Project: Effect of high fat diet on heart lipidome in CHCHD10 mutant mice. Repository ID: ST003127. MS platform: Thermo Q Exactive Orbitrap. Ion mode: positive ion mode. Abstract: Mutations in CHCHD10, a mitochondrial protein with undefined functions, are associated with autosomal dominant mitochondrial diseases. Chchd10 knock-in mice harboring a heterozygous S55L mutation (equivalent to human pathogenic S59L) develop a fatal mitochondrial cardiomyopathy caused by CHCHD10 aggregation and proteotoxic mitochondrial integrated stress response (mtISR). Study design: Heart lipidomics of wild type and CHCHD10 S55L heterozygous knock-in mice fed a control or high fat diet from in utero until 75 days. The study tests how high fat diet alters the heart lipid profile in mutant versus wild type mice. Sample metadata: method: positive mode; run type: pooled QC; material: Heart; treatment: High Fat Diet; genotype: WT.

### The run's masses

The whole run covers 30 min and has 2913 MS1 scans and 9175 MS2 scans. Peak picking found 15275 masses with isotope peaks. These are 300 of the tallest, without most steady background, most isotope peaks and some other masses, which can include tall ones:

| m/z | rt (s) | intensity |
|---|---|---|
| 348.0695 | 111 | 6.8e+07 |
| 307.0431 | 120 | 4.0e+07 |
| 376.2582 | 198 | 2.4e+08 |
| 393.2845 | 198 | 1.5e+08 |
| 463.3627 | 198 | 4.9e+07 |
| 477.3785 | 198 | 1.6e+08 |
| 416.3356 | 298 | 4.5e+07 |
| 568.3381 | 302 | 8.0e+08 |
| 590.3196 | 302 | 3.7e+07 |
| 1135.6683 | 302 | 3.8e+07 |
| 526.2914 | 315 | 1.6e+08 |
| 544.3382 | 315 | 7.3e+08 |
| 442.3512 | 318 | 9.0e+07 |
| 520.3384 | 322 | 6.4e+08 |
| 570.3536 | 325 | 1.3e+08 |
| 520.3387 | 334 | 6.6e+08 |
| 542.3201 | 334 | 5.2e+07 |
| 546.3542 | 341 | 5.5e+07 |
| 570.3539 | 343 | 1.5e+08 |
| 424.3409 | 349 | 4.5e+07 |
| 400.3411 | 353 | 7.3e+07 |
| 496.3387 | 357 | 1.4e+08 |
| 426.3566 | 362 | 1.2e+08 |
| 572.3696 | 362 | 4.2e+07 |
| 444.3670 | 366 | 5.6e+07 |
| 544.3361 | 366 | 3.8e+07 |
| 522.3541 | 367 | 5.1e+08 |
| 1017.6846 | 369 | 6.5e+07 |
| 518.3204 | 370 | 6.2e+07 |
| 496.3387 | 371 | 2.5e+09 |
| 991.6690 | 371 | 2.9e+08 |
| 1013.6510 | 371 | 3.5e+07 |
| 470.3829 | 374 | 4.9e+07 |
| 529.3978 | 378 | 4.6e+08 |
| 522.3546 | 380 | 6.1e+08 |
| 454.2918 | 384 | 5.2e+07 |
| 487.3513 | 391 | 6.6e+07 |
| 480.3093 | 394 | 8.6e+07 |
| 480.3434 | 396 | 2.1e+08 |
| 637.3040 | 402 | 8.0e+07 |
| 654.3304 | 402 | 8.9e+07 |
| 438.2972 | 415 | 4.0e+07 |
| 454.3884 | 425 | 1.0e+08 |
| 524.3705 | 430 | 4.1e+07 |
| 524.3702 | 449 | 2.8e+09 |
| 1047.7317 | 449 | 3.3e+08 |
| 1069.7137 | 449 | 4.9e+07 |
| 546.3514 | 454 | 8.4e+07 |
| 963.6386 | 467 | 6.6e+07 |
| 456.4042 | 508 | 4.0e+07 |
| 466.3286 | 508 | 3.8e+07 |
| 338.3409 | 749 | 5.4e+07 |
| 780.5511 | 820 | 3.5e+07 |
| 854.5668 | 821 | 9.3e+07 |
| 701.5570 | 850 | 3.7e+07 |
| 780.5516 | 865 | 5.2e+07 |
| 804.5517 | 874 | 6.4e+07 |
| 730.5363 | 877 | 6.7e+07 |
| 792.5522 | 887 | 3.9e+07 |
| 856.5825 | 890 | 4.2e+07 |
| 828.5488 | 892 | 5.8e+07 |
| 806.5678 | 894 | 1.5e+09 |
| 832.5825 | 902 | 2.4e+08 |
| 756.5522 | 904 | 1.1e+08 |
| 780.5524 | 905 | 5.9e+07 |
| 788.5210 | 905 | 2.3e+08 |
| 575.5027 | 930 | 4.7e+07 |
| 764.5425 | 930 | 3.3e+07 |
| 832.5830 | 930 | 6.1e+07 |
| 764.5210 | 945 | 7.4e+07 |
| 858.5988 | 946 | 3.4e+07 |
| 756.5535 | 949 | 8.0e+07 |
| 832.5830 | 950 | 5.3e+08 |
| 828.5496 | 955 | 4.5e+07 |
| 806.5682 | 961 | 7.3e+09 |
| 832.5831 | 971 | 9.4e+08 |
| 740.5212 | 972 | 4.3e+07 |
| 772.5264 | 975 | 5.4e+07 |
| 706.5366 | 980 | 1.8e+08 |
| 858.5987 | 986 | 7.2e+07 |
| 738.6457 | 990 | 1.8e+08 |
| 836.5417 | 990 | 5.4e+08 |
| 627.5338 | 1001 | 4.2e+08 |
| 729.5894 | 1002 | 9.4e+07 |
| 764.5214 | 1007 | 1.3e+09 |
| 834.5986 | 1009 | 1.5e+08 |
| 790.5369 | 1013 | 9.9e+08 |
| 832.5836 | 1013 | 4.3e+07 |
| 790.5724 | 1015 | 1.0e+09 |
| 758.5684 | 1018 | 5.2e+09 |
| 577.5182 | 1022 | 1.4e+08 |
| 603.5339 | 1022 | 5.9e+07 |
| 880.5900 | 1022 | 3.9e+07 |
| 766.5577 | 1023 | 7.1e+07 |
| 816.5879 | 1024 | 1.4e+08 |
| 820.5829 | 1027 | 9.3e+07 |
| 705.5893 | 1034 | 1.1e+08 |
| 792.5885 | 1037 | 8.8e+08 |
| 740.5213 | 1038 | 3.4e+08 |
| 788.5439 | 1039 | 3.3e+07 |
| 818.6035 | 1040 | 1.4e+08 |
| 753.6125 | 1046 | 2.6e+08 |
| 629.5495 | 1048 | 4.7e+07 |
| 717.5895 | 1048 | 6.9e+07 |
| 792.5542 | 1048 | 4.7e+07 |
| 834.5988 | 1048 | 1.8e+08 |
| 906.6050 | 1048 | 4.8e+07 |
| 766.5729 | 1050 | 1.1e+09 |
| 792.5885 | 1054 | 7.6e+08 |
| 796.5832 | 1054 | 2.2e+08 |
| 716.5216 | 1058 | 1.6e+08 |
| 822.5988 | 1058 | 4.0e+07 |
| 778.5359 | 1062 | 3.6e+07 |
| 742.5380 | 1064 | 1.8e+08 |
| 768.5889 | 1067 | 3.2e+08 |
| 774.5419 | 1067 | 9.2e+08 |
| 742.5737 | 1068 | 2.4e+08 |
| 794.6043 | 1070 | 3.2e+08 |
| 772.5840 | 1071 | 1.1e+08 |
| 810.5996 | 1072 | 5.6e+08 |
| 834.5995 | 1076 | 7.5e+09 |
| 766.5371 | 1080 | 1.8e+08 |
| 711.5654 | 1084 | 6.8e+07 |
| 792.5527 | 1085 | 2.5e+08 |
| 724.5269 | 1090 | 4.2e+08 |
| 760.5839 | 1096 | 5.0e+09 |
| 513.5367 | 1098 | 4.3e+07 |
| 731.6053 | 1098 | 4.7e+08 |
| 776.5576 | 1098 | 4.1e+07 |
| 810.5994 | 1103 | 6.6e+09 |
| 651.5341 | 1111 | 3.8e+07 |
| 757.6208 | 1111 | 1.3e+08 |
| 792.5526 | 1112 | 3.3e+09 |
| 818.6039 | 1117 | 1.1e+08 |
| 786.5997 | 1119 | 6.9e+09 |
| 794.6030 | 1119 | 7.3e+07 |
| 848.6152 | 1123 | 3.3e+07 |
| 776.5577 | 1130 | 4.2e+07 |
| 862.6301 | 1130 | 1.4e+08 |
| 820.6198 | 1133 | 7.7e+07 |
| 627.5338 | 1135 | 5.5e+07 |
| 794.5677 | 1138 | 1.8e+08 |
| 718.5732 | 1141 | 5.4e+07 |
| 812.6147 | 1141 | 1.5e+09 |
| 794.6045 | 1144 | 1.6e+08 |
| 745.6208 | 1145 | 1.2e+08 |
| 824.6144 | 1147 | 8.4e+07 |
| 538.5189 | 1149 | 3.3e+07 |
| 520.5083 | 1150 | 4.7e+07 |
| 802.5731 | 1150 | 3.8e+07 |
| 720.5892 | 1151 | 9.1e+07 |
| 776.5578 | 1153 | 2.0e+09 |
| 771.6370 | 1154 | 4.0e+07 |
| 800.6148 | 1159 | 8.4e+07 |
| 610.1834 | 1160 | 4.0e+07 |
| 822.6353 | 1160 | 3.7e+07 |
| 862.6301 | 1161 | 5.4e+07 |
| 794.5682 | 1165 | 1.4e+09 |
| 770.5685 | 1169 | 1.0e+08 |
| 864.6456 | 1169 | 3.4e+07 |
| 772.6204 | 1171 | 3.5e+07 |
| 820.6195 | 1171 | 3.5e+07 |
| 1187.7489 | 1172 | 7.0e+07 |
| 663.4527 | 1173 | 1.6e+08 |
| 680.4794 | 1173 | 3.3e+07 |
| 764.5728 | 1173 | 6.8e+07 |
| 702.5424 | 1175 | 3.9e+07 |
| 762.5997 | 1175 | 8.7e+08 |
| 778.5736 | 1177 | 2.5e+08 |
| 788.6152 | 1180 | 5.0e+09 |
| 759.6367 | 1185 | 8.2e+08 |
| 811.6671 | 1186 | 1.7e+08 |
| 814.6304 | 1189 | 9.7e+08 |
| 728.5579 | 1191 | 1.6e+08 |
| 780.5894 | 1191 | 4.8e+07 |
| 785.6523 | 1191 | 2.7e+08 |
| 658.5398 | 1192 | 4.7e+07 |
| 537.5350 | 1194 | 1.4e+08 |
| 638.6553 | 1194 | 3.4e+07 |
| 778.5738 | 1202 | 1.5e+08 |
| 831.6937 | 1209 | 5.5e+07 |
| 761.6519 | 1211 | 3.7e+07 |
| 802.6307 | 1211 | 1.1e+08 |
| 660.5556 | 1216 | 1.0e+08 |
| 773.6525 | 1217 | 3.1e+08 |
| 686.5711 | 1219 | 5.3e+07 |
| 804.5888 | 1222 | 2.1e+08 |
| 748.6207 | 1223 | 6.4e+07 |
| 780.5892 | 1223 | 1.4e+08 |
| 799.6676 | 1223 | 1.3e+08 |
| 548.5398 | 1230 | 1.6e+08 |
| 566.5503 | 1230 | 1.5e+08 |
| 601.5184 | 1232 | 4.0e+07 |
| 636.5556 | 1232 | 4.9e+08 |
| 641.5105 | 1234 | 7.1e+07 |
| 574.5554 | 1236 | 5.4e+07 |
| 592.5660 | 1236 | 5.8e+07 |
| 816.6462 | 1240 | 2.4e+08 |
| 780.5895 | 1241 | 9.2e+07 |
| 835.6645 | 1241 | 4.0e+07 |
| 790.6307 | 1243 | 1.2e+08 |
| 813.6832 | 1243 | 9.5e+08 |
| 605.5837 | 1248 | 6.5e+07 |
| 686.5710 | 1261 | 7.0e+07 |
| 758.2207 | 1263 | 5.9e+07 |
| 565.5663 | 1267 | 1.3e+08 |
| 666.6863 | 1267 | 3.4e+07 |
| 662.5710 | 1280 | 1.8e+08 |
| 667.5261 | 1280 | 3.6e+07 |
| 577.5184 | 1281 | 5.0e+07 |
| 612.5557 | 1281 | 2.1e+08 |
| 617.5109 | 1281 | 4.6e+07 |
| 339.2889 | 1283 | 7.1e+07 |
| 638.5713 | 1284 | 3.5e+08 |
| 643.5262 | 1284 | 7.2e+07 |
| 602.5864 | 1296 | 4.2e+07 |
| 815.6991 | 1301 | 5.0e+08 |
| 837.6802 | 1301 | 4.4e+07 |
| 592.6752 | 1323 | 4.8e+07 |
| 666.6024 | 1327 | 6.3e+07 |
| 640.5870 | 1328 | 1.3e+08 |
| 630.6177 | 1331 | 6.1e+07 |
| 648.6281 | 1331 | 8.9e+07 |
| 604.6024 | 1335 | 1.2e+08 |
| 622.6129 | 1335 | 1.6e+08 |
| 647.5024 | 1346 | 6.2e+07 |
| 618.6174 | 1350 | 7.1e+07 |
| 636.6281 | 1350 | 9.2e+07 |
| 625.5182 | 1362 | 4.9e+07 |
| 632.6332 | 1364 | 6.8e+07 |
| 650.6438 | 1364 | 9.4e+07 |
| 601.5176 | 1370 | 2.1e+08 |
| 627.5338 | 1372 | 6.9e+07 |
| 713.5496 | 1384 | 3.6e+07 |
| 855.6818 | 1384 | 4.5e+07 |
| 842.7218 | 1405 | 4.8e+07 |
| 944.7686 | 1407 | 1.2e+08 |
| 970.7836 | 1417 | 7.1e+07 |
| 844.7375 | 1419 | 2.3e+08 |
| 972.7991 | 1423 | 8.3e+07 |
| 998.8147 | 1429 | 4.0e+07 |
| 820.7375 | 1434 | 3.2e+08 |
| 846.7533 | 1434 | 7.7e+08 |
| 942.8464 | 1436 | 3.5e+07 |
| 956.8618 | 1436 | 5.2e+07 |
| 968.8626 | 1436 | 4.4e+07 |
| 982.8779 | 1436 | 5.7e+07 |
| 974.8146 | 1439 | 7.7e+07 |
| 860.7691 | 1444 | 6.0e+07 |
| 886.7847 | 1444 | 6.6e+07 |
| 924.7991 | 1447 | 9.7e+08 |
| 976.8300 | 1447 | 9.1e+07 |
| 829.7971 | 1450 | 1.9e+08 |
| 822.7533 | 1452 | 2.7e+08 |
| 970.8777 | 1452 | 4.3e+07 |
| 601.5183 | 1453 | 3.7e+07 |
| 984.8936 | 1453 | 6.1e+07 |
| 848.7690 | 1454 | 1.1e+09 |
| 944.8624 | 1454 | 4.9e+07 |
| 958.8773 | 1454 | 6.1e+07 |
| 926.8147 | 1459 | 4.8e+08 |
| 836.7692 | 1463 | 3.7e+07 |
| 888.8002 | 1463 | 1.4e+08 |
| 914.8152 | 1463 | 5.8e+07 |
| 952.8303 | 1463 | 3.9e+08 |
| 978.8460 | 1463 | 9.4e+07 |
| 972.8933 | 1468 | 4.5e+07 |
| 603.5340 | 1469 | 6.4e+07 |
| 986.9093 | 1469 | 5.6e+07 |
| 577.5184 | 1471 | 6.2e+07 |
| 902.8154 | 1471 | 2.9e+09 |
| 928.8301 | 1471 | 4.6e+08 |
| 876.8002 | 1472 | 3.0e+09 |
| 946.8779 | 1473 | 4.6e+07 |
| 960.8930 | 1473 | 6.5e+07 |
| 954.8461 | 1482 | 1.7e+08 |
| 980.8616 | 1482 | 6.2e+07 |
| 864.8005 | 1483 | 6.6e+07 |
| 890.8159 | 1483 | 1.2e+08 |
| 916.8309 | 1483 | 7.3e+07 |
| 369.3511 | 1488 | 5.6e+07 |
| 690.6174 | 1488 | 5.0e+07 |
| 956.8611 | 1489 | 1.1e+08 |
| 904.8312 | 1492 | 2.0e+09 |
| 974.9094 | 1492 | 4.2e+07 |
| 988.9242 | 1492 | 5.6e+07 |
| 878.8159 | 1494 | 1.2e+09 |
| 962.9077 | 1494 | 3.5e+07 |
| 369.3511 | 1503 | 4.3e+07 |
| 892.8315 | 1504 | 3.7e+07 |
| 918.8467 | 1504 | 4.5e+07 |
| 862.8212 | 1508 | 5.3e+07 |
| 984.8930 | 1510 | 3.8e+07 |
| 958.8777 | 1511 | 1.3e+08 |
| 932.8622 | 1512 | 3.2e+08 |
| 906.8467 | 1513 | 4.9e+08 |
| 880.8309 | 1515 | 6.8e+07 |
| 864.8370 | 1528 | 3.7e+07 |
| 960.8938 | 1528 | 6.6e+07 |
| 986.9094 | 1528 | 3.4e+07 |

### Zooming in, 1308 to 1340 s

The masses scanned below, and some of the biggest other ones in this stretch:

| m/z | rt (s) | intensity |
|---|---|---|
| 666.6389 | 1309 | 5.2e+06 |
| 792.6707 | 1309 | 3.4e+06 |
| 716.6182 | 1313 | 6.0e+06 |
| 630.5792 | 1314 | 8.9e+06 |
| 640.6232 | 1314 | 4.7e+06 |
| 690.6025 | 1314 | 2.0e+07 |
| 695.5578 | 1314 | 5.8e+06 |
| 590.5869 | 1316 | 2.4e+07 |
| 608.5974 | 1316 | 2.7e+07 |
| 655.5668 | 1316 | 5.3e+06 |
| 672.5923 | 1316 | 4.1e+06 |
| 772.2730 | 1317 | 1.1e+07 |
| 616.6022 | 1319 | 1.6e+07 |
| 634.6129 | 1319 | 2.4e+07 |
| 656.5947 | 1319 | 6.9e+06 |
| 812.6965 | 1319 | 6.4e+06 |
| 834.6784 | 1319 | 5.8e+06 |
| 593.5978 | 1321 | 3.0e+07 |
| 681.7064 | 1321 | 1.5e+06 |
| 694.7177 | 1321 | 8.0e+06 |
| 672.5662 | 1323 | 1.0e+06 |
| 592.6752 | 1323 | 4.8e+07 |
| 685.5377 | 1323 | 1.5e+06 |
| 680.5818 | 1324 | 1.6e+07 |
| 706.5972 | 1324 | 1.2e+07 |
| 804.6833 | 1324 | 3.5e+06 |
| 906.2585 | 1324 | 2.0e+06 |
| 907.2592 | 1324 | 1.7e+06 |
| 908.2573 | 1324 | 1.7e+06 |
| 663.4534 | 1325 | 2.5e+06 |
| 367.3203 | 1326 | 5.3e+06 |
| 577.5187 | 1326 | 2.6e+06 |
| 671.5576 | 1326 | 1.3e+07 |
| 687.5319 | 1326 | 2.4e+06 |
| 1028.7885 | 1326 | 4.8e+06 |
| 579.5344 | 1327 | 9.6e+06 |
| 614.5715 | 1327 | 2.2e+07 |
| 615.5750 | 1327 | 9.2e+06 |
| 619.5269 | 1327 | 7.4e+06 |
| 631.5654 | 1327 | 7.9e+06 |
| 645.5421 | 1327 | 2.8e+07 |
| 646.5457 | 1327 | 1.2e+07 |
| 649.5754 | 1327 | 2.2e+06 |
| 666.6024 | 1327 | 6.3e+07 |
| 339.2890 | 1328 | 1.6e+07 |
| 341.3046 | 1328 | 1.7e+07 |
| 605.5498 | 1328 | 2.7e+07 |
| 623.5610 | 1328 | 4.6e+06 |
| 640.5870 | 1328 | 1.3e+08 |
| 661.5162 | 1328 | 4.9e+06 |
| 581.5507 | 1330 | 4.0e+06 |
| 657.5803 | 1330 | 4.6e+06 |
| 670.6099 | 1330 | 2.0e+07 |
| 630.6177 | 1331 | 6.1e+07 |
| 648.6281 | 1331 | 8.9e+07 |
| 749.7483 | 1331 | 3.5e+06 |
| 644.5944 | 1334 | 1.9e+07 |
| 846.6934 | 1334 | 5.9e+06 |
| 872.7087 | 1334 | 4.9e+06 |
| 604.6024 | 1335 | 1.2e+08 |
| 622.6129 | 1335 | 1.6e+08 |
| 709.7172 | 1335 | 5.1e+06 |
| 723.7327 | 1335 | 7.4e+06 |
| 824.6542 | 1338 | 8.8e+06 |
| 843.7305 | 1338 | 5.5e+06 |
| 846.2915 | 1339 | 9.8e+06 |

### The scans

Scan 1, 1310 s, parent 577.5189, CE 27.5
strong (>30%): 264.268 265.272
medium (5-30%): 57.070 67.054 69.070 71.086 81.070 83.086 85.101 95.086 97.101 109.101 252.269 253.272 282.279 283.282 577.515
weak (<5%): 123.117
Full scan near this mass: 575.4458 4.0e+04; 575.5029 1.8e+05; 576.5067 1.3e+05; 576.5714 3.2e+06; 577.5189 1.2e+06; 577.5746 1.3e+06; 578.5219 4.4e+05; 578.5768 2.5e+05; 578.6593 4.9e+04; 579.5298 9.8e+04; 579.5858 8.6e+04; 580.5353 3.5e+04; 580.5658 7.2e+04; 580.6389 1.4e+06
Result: Ion formula probably C37H69O4+. The call may need more than this one scan. Much of the strong signal is not assigned to this ion. The spectrum may be mixed.

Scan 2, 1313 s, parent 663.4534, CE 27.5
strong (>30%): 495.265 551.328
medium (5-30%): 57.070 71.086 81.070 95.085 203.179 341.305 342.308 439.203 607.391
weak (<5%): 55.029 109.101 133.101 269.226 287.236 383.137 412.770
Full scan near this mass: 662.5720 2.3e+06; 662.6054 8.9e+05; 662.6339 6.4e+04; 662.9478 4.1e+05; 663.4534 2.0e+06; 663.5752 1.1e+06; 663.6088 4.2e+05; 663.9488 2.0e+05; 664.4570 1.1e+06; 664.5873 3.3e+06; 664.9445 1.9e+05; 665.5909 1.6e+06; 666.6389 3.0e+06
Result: [M+H]+ of C42H63O4P; best candidate, uncertain: Tris(2,4-di-tert-butylphenyl)phosphate, CC(C)(C)c1ccc(OP(=O)(Oc2ccc(C(C)(C)C)cc2C(C)(C)C)Oc2ccc(C(C)(C)C)cc2C(C)(C)C)c(C(C)(C)C)c1. The spectrum may be mixed.
Candidates for C42H63O4P [M+H]+, with the chance of each:
Tris(2,4-di-tert-butylphenyl)phosphate, CC(C)(C)c1ccc(OP(=O)(Oc2ccc(C(C)(C)C)cc2C(C)(C)C)Oc2ccc(C(C)(C)C)cc2C(C)(C)C)c(C(C)(C)C)c1, p=55%
tris(3,5-ditert-butylphenyl) phosphate, CC(C)(C)c1cc(OP(=O)(Oc2cc(C(C)(C)C)cc(C(C)(C)C)c2)Oc2cc(C(C)(C)C)cc(C(C)(C)C)c2)cc(C(C)(C)C)c1, p=13%
tris(2,5-ditert-butylphenyl) phosphate, CC(C)(C)c1ccc(C(C)(C)C)c(OP(=O)(Oc2cc(C(C)(C)C)ccc2C(C)(C)C)Oc2cc(C(C)(C)C)ccc2C(C)(C)C)c1, p=7%
tris(3,4-ditert-butylphenyl) phosphate, CC(C)(C)c1ccc(OP(=O)(Oc2ccc(C(C)(C)C)c(C(C)(C)C)c2)Oc2ccc(C(C)(C)C)c(C(C)(C)C)c2)cc1C(C)(C)C, p=6%
tris(2,3-ditert-butylphenyl) phosphate, CC(C)(C)c1cccc(OP(=O)(Oc2cccc(C(C)(C)C)c2C(C)(C)C)Oc2cccc(C(C)(C)C)c2C(C)(C)C)c1C(C)(C)C, p=3%
none of these, p=16%
Peak formulas, by exact mass:
607.391 C38H56O4P+
551.328 C34H48O4P+
495.265 C30H40O4P+
439.203 C26H32O4P+
287.236 C20H31O+
203.179 C15H23+
133.101 C10H13+
95.085 C7H11+
81.070 C6H9+
71.086 C5H11+
57.070 C4H9+

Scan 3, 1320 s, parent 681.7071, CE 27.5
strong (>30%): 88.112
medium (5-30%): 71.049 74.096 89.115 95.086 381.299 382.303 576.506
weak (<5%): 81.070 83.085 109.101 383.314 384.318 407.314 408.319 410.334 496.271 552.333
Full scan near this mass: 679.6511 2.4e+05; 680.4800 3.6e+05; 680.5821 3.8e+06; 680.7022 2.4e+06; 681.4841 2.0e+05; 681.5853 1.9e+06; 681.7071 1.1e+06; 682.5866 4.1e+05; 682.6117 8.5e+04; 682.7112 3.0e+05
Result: By mass alone: 95.086 C7H11+, 88.112 C5H14N+, 74.096 C4H12N+, 71.049 C4H7O+. The spectrum may be mixed.

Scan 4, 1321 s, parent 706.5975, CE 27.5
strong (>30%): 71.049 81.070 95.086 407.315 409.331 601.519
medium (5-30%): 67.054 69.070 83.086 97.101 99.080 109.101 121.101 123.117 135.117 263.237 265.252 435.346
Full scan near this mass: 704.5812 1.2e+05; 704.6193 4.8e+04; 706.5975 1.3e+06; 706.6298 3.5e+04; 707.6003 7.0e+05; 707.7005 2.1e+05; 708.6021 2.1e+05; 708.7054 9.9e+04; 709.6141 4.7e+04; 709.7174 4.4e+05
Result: Level 3: TG 40:3 | C43H76O6 | [M+NH4]+.
Peak formulas, by exact mass:
601.519 C39H69O4+
435.346 C27H47O4+
409.331 C25H45O4+
407.315 C25H43O4+
265.252 C18H33O+
263.237 C18H31O+
135.117 C10H15+
123.117 C9H15+
121.101 C9H13+
109.101 C8H13+
99.080 C6H11O+
97.101 C7H13+
95.086 C7H11+
83.086 C6H11+
81.070 C6H9+
71.049 C4H7O+
69.070 C5H9+
67.054 C5H7+

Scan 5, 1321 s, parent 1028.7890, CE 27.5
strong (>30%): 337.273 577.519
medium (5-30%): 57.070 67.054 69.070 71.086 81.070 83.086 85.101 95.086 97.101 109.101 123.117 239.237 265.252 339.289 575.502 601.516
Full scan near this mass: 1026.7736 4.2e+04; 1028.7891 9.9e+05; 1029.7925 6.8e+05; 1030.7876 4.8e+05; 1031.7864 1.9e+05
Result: By mass alone: 123.117 C9H15+, 109.101 C8H13+, 97.101 C7H13+, 95.086 C7H11+, 85.101 C6H13+, 83.086 C6H11+, 81.070 C6H9+, 71.086 C5H11+, 69.070 C5H9+, 67.054 C5H7+, 57.070 C4H9+.

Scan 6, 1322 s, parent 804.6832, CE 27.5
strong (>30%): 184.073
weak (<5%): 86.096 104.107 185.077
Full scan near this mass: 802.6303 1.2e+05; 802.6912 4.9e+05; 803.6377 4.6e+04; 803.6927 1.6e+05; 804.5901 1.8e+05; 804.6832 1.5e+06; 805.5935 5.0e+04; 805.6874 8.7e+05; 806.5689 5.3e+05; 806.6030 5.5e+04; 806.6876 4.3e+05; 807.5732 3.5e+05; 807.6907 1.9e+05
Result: Likely the lipid PC O-38:0 (C46H94NO7P, [M+H]+).

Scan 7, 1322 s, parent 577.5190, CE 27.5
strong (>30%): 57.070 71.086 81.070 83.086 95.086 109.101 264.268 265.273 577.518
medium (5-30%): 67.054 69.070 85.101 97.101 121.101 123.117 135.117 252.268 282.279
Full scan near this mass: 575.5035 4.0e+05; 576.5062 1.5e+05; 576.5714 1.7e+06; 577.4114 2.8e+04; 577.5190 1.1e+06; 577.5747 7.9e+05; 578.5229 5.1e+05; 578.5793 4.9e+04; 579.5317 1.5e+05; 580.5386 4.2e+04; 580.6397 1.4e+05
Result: Ion formula probably C37H69O4+.
Peak formulas, by exact mass:
577.518 precursor
135.117 C10H15+
123.117 C9H15+
121.101 C9H13+
109.101 C8H13+
97.101 C7H13+
95.086 C7H11+
85.101 C6H13+
83.086 C6H11+
81.070 C6H9+
71.086 C5H11+
69.070 C5H9+
67.054 C5H7+
57.070 C4H9+

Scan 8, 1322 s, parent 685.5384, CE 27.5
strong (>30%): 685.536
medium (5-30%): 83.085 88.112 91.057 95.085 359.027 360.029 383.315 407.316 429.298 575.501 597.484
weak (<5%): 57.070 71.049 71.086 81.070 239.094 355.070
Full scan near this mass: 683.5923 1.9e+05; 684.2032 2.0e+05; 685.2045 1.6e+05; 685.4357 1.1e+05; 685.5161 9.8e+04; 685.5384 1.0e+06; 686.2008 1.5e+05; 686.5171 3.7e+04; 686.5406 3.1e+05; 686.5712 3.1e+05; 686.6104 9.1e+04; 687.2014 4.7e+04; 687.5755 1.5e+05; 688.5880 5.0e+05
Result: Ion formula probably C41H74NaO6+.
Peak formulas, by exact mass:
685.536 precursor
597.484 C37H66NaO4+
429.298 C25H42NaO4+
407.316 C25H43O4+
383.315 C23H43O4+
95.085 C7H11+
83.085 C6H11+
81.070 C6H9+
71.086 C5H11+
71.049 C4H7O+
57.070 C4H9+

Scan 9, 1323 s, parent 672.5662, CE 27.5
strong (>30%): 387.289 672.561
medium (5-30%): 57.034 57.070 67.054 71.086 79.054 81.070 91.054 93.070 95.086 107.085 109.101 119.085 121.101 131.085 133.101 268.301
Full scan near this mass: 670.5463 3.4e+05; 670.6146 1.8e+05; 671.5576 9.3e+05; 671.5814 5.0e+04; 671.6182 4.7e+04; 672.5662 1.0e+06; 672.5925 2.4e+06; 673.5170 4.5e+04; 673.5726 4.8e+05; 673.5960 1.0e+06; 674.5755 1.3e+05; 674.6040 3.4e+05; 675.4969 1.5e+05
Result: Tentative formulas, best first: C41H74N3O4+ 0.65. Under C41H74N3O4+: assigned ions: 387.289 C25H39O3+, 268.301 C18H38N+, 133.101 C10H13+, 131.085 C10H11+, 121.101 C9H13+, 119.085 C9H11+, 109.101 C8H13+, 107.085 C8H11+, 95.086 C7H11+, 93.070 C7H9+, 91.054 C7H7+, 81.070 C6H9+, 79.054 C6H7+, 71.086 C5H11+, 67.054 C5H7+, 57.070 C4H9+, 57.034 C3H5O+. The spectrum may be mixed.

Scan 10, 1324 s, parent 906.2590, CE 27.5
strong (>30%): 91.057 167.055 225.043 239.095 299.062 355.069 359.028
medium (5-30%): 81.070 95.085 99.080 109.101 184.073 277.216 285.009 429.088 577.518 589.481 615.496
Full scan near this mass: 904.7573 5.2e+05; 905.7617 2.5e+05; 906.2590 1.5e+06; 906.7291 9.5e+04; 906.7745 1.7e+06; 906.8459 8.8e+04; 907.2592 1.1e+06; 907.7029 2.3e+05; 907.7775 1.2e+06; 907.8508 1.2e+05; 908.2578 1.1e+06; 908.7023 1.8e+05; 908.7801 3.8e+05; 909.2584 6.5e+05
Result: Reads as siloxane background ion. This scan alone may not settle the call. The spectrum may be mixed.

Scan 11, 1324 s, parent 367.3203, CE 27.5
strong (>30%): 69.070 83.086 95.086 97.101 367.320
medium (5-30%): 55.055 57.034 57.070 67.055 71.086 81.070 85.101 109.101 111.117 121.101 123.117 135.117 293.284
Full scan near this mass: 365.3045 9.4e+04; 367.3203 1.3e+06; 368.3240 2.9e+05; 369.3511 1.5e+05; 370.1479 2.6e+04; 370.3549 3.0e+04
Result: Composition C23H43O3+; not identified further. Class: Glycerolipids. Possibly formed in the source.
Peak formulas, by exact mass:
367.320 precursor
293.284 C20H37O+
135.117 C10H15+
123.117 C9H15+
121.101 C9H13+
111.117 C8H15+
109.101 C8H13+
97.101 C7H13+
95.086 C7H11+
85.101 C6H13+
83.086 C6H11+
81.070 C6H9+
71.086 C5H11+
69.070 C5H9+
67.055 C5H7+
57.070 C4H9+
57.034 C3H5O+
55.055 C4H7+

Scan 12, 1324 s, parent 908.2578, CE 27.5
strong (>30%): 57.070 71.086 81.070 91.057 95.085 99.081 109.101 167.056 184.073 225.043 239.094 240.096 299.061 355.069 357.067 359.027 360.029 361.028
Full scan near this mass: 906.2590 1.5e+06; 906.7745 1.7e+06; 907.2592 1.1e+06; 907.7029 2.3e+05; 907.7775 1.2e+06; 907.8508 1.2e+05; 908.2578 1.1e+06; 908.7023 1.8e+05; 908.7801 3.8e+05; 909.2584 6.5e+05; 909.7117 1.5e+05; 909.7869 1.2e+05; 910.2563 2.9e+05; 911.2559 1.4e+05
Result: By mass alone: 109.101 C8H13+, 99.081 C6H11O+, 95.085 C7H11+, 81.070 C6H9+, 71.086 C5H11+, 57.070 C4H9+. The spectrum may be mixed.

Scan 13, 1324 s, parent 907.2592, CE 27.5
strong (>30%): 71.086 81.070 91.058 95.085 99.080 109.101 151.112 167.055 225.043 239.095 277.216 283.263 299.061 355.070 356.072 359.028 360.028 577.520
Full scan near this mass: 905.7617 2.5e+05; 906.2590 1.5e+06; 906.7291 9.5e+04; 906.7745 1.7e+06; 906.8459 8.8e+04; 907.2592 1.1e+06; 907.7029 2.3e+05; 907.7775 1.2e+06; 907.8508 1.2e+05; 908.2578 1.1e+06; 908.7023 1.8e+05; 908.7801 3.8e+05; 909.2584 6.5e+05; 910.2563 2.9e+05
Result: Reads as siloxane background ion. This scan alone may not settle the call. The spectrum may be mixed.

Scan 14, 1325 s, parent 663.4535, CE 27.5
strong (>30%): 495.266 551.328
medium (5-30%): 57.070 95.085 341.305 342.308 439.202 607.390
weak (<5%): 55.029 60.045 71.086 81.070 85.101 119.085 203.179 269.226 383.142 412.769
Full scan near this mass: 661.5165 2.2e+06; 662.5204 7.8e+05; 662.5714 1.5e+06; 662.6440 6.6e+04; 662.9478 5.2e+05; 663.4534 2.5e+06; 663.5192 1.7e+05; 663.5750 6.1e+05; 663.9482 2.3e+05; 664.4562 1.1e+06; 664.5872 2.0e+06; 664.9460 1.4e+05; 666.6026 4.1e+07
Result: [M+H]+ of C42H63O4P; probably Tris(2,4-di-tert-butylphenyl)phosphate, CC(C)(C)c1ccc(OP(=O)(Oc2ccc(C(C)(C)C)cc2C(C)(C)C)Oc2ccc(C(C)(C)C)cc2C(C)(C)C)c(C(C)(C)C)c1 or a near isomer. Class: Organic phosphoric acids and derivatives.
Candidates for C42H63O4P [M+H]+, with the chance of each:
Tris(2,4-di-tert-butylphenyl)phosphate, CC(C)(C)c1ccc(OP(=O)(Oc2ccc(C(C)(C)C)cc2C(C)(C)C)Oc2ccc(C(C)(C)C)cc2C(C)(C)C)c(C(C)(C)C)c1, p=38%
tris(3,5-ditert-butylphenyl) phosphate, CC(C)(C)c1cc(OP(=O)(Oc2cc(C(C)(C)C)cc(C(C)(C)C)c2)Oc2cc(C(C)(C)C)cc(C(C)(C)C)c2)cc(C(C)(C)C)c1, p=4%
none of these, p=58%
Peak formulas, by exact mass:
607.390 C38H56O4P+
551.328 C34H48O4P+
495.266 C30H40O4P+
439.202 C26H32O4P+
203.179 C15H23+
95.085 C7H11+
81.070 C6H9+
57.070 C4H9+

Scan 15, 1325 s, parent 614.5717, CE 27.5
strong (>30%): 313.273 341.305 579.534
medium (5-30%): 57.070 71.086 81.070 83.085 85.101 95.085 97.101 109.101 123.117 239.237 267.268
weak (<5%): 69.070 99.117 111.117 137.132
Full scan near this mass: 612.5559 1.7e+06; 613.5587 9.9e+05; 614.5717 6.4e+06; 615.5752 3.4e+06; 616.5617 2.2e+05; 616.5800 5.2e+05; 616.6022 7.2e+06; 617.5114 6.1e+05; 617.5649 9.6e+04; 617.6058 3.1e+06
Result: [M+NH4]+ of DG 16:0_18:0, C37H72O5 (rule-based lipid annotation). Branching and the place of the chain on the backbone are not determined.
Peak formulas, by exact mass:
579.534 C37H71O4+
341.305 C21H41O3+
313.273 C19H37O3+
267.268 C18H35O+
239.237 C16H31O+
123.117 C9H15+
111.117 C8H15+
109.101 C8H13+
97.101 C7H13+
95.085 C7H11+
85.101 C6H13+
83.085 C6H11+
81.070 C6H9+
71.086 C5H11+
69.070 C5H9+
57.070 C4H9+

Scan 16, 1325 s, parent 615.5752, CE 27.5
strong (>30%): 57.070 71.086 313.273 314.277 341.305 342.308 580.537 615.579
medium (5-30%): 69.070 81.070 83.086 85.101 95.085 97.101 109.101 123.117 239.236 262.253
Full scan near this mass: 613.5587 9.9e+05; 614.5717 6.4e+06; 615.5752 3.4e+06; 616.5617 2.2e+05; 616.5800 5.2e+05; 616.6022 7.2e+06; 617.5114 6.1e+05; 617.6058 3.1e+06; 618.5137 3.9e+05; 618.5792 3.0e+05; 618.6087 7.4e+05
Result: Composition C37H76NO5+; not identified further. Class: Glycerolipids. The selected precursor is its M+1 isotope peak.

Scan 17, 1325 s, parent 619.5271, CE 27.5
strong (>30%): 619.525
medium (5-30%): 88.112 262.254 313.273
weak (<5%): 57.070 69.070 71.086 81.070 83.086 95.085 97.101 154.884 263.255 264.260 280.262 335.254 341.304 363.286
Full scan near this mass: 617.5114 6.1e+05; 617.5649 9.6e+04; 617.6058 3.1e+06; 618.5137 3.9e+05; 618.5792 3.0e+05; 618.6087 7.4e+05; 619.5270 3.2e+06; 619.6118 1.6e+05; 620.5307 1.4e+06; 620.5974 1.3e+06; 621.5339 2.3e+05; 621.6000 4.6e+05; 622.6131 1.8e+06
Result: Appears at about the same time as scan 15, and the two masses fit one molecule, C37H72O5, as [M+NH4]+ there and [M+Na]+ here. The ion is then C37H72NaO5+.

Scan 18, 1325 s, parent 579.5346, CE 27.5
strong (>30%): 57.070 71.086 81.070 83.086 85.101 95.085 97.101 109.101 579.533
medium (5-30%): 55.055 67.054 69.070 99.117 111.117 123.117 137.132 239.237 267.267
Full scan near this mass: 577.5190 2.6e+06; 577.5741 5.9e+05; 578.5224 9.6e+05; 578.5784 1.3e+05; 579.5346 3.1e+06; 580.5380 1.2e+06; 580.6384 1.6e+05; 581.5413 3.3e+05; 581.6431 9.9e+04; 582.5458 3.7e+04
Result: Elutes with scan 15, and together they fit one molecule, C37H72O5, as [M+NH4]+ there and [M+H-H2O]+ here. That would make the ion C37H71O4+.
Peak formulas, by exact mass:
579.533 precursor
267.267 C18H35O+
239.237 C16H31O+
137.132 C10H17+
123.117 C9H15+
111.117 C8H15+
109.101 C8H13+
99.117 C7H15+
97.101 C7H13+
95.085 C7H11+
85.101 C6H13+
83.086 C6H11+
81.070 C6H9+
71.086 C5H11+
69.070 C5H9+
67.054 C5H7+
57.070 C4H9+
55.055 C4H7+

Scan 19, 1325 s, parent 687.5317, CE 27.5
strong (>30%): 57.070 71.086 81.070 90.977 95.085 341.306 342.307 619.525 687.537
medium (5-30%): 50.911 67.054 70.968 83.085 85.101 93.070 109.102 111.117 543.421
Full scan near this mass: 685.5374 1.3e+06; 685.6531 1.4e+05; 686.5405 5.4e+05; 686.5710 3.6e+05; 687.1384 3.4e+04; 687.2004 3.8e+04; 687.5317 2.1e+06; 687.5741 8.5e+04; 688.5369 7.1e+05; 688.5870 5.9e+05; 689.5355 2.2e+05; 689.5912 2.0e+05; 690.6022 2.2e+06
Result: By mass alone: 111.117 C8H15+, 109.102 C8H13+, 95.085 C7H11+, 93.070 C7H9+, 85.101 C6H13+, 83.085 C6H11+, 81.070 C6H9+, 71.086 C5H11+, 67.054 C5H7+, 57.070 C4H9+.

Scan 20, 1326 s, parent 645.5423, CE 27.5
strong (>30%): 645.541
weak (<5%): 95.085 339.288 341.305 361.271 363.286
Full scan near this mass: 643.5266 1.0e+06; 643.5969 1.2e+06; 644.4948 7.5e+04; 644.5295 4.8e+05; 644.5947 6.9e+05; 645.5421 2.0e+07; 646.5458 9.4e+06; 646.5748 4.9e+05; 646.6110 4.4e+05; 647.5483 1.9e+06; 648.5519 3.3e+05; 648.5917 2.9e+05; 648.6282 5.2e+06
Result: Ion formula probably C39H74NaO5+.
Peak formulas, by exact mass:
645.541 precursor
363.286 C21H40NaO3+
361.271 C21H38NaO3+
341.305 C21H41O3+
339.288 C21H39O3+
95.085 C7H11+

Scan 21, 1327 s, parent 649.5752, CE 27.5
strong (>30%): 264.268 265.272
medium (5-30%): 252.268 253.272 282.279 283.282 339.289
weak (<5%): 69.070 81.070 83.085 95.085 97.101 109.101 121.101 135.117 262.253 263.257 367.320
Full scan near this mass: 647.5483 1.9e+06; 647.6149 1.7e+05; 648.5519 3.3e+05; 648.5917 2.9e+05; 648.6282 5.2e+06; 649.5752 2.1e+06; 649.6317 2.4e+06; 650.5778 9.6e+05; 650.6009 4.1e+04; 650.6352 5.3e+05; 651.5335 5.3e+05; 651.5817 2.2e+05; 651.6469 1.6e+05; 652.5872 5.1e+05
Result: Ion formula probably C41H77O5+. Another ion of the same compound would help confirm this. Much of the strong signal is not assigned to this ion. The spectrum may be mixed.

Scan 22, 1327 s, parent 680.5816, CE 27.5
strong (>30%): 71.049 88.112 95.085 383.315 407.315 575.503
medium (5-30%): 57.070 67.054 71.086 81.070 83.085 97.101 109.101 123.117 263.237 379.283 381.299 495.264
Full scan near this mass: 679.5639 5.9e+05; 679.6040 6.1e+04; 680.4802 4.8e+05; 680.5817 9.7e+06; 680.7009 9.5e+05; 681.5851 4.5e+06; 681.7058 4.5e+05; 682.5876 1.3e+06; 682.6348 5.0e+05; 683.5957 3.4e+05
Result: Composition C41H78NO6+; not identified further. Class: Glycerolipids.
Peak formulas, by exact mass:
575.503 C37H67O4+
407.315 C25H43O4+
383.315 C23H43O4+
381.299 C23H41O4+
379.283 C23H39O4+
263.237 C18H31O+
123.117 C9H15+
109.101 C8H13+
97.101 C7H13+
95.085 C7H11+
83.085 C6H11+
81.070 C6H9+
71.086 C5H11+
71.049 C4H7O+
67.054 C5H7+
57.070 C4H9+

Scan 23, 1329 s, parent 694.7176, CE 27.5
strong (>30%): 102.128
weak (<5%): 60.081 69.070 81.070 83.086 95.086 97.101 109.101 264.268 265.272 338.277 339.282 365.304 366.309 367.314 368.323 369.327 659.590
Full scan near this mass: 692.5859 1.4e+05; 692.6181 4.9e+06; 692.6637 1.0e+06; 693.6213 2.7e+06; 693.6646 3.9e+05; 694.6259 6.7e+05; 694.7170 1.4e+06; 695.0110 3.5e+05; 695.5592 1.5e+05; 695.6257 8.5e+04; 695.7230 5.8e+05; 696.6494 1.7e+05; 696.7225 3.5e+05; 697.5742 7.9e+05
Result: Tentative formulas, best first: C44H92N3O2+ 0.15. By mass alone: 102.128 C6H16N+.

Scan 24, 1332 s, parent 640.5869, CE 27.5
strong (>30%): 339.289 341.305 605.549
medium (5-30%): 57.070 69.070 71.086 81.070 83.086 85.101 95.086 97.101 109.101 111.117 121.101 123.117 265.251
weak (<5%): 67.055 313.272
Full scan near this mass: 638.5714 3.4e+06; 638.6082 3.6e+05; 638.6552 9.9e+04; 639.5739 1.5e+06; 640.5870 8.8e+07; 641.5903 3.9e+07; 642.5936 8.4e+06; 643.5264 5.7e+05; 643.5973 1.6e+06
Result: Appears at about the same time as scan 20, and together they fit one molecule, C39H74O5, as [M+Na]+ there and [M+NH4]+ here. [M+NH4]+ of DG 18:0_18:1, C39H74O5 (rule-based lipid annotation).
Peak formulas, by exact mass:
605.549 C39H73O4+
341.305 C21H41O3+
339.289 C21H39O3+
313.272 C19H37O3+
265.251 C18H33O+
123.117 C9H15+
121.101 C9H13+
111.117 C8H15+
109.101 C8H13+
97.101 C7H13+
95.086 C7H11+
85.101 C6H13+
83.086 C6H11+
81.070 C6H9+
71.086 C5H11+
69.070 C5H9+
67.055 C5H7+
57.070 C4H9+

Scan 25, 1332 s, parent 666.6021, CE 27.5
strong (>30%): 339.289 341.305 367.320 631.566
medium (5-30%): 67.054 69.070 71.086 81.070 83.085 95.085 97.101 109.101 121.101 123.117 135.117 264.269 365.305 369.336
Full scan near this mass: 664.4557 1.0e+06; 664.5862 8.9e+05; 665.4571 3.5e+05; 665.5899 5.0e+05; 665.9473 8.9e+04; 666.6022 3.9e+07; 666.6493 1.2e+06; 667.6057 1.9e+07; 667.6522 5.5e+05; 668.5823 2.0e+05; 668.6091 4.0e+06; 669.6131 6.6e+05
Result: Level 3: DG 38:2 | C41H76O5 | [M+NH4]+.
Peak formulas, by exact mass:
631.566 C41H75O4+
369.336 C23H45O3+
367.320 C23H43O3+
365.305 C23H41O3+
341.305 C21H41O3+
339.289 C21H39O3+
264.269 C18H34N+
135.117 C10H15+
123.117 C9H15+
121.101 C9H13+
109.101 C8H13+
97.101 C7H13+
95.085 C7H11+
83.085 C6H11+
81.070 C6H9+
71.086 C5H11+
69.070 C5H9+
67.054 C5H7+

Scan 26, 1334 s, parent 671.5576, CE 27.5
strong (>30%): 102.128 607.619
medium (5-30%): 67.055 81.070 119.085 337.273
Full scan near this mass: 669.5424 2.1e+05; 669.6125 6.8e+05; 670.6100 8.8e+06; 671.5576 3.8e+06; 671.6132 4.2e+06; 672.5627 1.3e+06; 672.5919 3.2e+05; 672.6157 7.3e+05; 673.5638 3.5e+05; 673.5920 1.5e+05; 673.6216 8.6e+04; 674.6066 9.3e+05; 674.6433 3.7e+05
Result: Appears at about the same time as scan 25, and together they fit one molecule, C41H76O5, as [M+NH4]+ there and [M+Na]+ here. The ion is then C41H76NaO5+.

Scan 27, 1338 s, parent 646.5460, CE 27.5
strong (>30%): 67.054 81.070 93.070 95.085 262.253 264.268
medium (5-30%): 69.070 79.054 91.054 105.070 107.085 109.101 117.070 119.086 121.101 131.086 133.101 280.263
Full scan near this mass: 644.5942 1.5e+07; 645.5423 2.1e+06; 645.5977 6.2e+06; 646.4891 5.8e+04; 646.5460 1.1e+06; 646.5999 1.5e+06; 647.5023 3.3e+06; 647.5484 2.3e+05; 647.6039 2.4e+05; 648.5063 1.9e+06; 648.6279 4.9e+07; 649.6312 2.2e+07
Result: Composition C39H74NaO5+; not identified further. Class: Glycerolipids. The selected precursor is its M+1 isotope peak. The spectrum may be mixed.

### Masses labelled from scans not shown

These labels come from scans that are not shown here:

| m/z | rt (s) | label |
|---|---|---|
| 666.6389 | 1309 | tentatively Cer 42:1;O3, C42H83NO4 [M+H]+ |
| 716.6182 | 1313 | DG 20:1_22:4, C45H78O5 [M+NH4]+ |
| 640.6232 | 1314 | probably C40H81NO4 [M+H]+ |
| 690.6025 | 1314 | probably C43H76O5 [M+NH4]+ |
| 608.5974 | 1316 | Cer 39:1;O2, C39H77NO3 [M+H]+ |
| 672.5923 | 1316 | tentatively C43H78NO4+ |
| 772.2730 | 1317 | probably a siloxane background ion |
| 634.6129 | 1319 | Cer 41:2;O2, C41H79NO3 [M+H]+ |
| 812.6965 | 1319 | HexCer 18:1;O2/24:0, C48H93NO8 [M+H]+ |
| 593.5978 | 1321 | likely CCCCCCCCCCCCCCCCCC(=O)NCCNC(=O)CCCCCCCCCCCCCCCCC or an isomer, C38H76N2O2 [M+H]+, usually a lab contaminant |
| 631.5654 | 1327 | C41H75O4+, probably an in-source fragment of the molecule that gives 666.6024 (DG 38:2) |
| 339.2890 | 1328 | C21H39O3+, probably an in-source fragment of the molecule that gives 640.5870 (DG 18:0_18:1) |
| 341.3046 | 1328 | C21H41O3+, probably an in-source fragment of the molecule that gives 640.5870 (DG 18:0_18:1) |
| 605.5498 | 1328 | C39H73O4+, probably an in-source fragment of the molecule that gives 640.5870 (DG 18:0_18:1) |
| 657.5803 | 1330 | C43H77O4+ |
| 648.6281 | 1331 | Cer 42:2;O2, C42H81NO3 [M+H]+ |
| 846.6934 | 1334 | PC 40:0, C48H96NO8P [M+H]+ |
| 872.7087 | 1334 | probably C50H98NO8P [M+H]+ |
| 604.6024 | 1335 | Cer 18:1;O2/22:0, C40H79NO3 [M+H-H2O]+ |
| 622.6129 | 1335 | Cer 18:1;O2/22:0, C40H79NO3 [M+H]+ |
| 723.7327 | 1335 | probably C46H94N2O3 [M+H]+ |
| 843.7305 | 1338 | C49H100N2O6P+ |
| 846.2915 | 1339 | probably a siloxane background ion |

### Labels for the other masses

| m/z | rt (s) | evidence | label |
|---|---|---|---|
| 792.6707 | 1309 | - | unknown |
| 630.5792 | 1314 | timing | probably [M+Na]+ of the molecule that gives 608.5974 (Cer 39:1;O2) |
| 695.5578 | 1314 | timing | probably [M+Na]+ of the molecule that gives 690.6025 (C43H76O5) |
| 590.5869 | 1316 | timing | probably [M+H-H2O]+ of the molecule that gives 608.5974 (Cer 39:1;O2) |
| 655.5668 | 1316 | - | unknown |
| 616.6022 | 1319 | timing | probably [M+H-H2O]+ of the molecule that gives 634.6129 (Cer 41:2;O2) |
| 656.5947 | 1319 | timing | probably [M+Na]+ of the molecule that gives 634.6129 (Cer 41:2;O2) |
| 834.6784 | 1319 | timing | probably [M+Na]+ of the molecule that gives 812.6965 (HexCer 18:1;O2/24:0) |
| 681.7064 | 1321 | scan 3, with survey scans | probably an isotope peak of 680.7020 |
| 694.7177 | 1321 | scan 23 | unknown |
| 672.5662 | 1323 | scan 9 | unknown |
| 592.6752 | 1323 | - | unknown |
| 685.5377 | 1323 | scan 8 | tentatively C41H74NaO6+ |
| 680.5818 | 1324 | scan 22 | C41H78NO6+ |
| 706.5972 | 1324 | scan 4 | TG 40:3, C43H76O6 [M+NH4]+ |
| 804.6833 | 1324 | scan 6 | likely PC O-38:0, C46H94NO7P [M+H]+ |
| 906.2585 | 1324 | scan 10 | probably a siloxane background ion |
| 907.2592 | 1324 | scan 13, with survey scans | probably an isotope peak of 906.2585 |
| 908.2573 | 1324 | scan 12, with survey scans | probably an isotope peak of 906.2585 |
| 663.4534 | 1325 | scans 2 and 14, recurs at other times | likely Tris(2,4-di-tert-butylphenyl)phosphate or an isomer, C42H63O4P [M+H]+, usually a lab contaminant (perhaps background, or a peak's tail) |
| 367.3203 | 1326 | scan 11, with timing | C23H43O3+, probably an in-source fragment of the molecule that gives 666.6024 (DG 38:2) |
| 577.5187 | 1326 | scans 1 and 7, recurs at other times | tentatively C37H69O4+ (the spectrum may be mixed) (perhaps background, or a peak's tail) |
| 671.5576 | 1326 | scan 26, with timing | probably [M+Na]+ of the molecule that gives 666.6024 (DG 38:2) |
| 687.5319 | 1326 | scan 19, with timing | probably [M+K]+ of the molecule that gives 666.6024 (DG 38:2) |
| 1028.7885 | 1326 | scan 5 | unknown |
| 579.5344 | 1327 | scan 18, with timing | probably [M+H-H2O]+ of the molecule that gives 614.5715 (DG 16:0_18:0) |
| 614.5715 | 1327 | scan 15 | DG 16:0_18:0, C37H72O5 [M+NH4]+ |
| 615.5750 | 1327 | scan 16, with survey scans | probably an isotope peak of 614.5715 |
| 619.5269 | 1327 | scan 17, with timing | probably [M+Na]+ of the molecule that gives 614.5715 (DG 16:0_18:0) |
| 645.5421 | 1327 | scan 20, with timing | probably [M+Na]+ of the molecule that gives 640.5870 (DG 18:0_18:1) |
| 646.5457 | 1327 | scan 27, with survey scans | probably an isotope peak of 645.5421 |
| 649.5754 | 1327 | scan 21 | tentatively C41H77O5+ (the spectrum may be mixed) |
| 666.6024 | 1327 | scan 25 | DG 38:2, C41H76O5 [M+NH4]+ |
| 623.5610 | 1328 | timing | probably [M+H]+ of the molecule that gives 640.5870 (DG 18:0_18:1) |
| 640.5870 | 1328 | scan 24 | DG 18:0_18:1, C39H74O5 [M+NH4]+ |
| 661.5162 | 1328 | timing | probably [M+K]+ of the molecule that gives 640.5870 (DG 18:0_18:1) |
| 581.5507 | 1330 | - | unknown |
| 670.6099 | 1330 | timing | probably [M+Na]+ of the molecule that gives 648.6281 (Cer 42:2;O2) |
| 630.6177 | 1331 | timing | probably [M+H-H2O]+ of the molecule that gives 648.6281 (Cer 42:2;O2) |
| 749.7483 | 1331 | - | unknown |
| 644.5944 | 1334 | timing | probably [M+Na]+ of the molecule that gives 622.6129 (Cer 18:1;O2/22:0) |
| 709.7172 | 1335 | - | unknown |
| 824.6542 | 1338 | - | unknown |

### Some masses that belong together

- At 1314 s, 2 masses probably come from one molecule, C43H76O5: 690.6025 [M+NH4]+ and 695.5578 [M+Na]+.
- At 1316 s, 3 masses probably come from one molecule, Cer 39:1;O2 (C39H77NO3): 608.5974 [M+H]+, 630.5792 [M+Na]+ and 590.5869 [M+H-H2O]+.
- At 1319 s, 3 masses probably come from one molecule, Cer 41:2;O2 (C41H79NO3): 634.6129 [M+H]+, 656.5947 [M+Na]+ and 616.6022 [M+H-H2O]+.
- At 1319 s, 2 masses probably come from one molecule, HexCer 18:1;O2/24:0 (C48H93NO8): 812.6965 [M+H]+ and 834.6784 [M+Na]+.
- At 1327 s, 5 masses probably come from one molecule, DG 38:2 (C41H76O5): 666.6024 [M+NH4]+, 671.5576 [M+Na]+, 687.5319 [M+K]+, 367.3203 fragment and 631.5654 fragment.
- At 1327 s, 3 masses probably come from one molecule, DG 16:0_18:0 (C37H72O5): 614.5715 [M+NH4]+, 619.5269 [M+Na]+ and 579.5344 [M+H-H2O]+.
- At 1328 s, 7 masses probably come from one molecule, DG 18:0_18:1 (C39H74O5): 640.5870 [M+NH4]+, 623.5610 [M+H]+, 645.5421 [M+Na]+, 661.5162 [M+K]+, 339.2890 fragment, 341.3046 fragment and 605.5498 fragment.
- At 1331 s, 3 masses probably come from one molecule, Cer 42:2;O2 (C42H81NO3): 648.6281 [M+H]+, 670.6099 [M+Na]+ and 630.6177 [M+H-H2O]+.
- At 1335 s, 2 masses probably come from one molecule, Cer 18:1;O2/22:0 (C40H79NO3): 622.6129 [M+H]+ and 644.5944 [M+Na]+.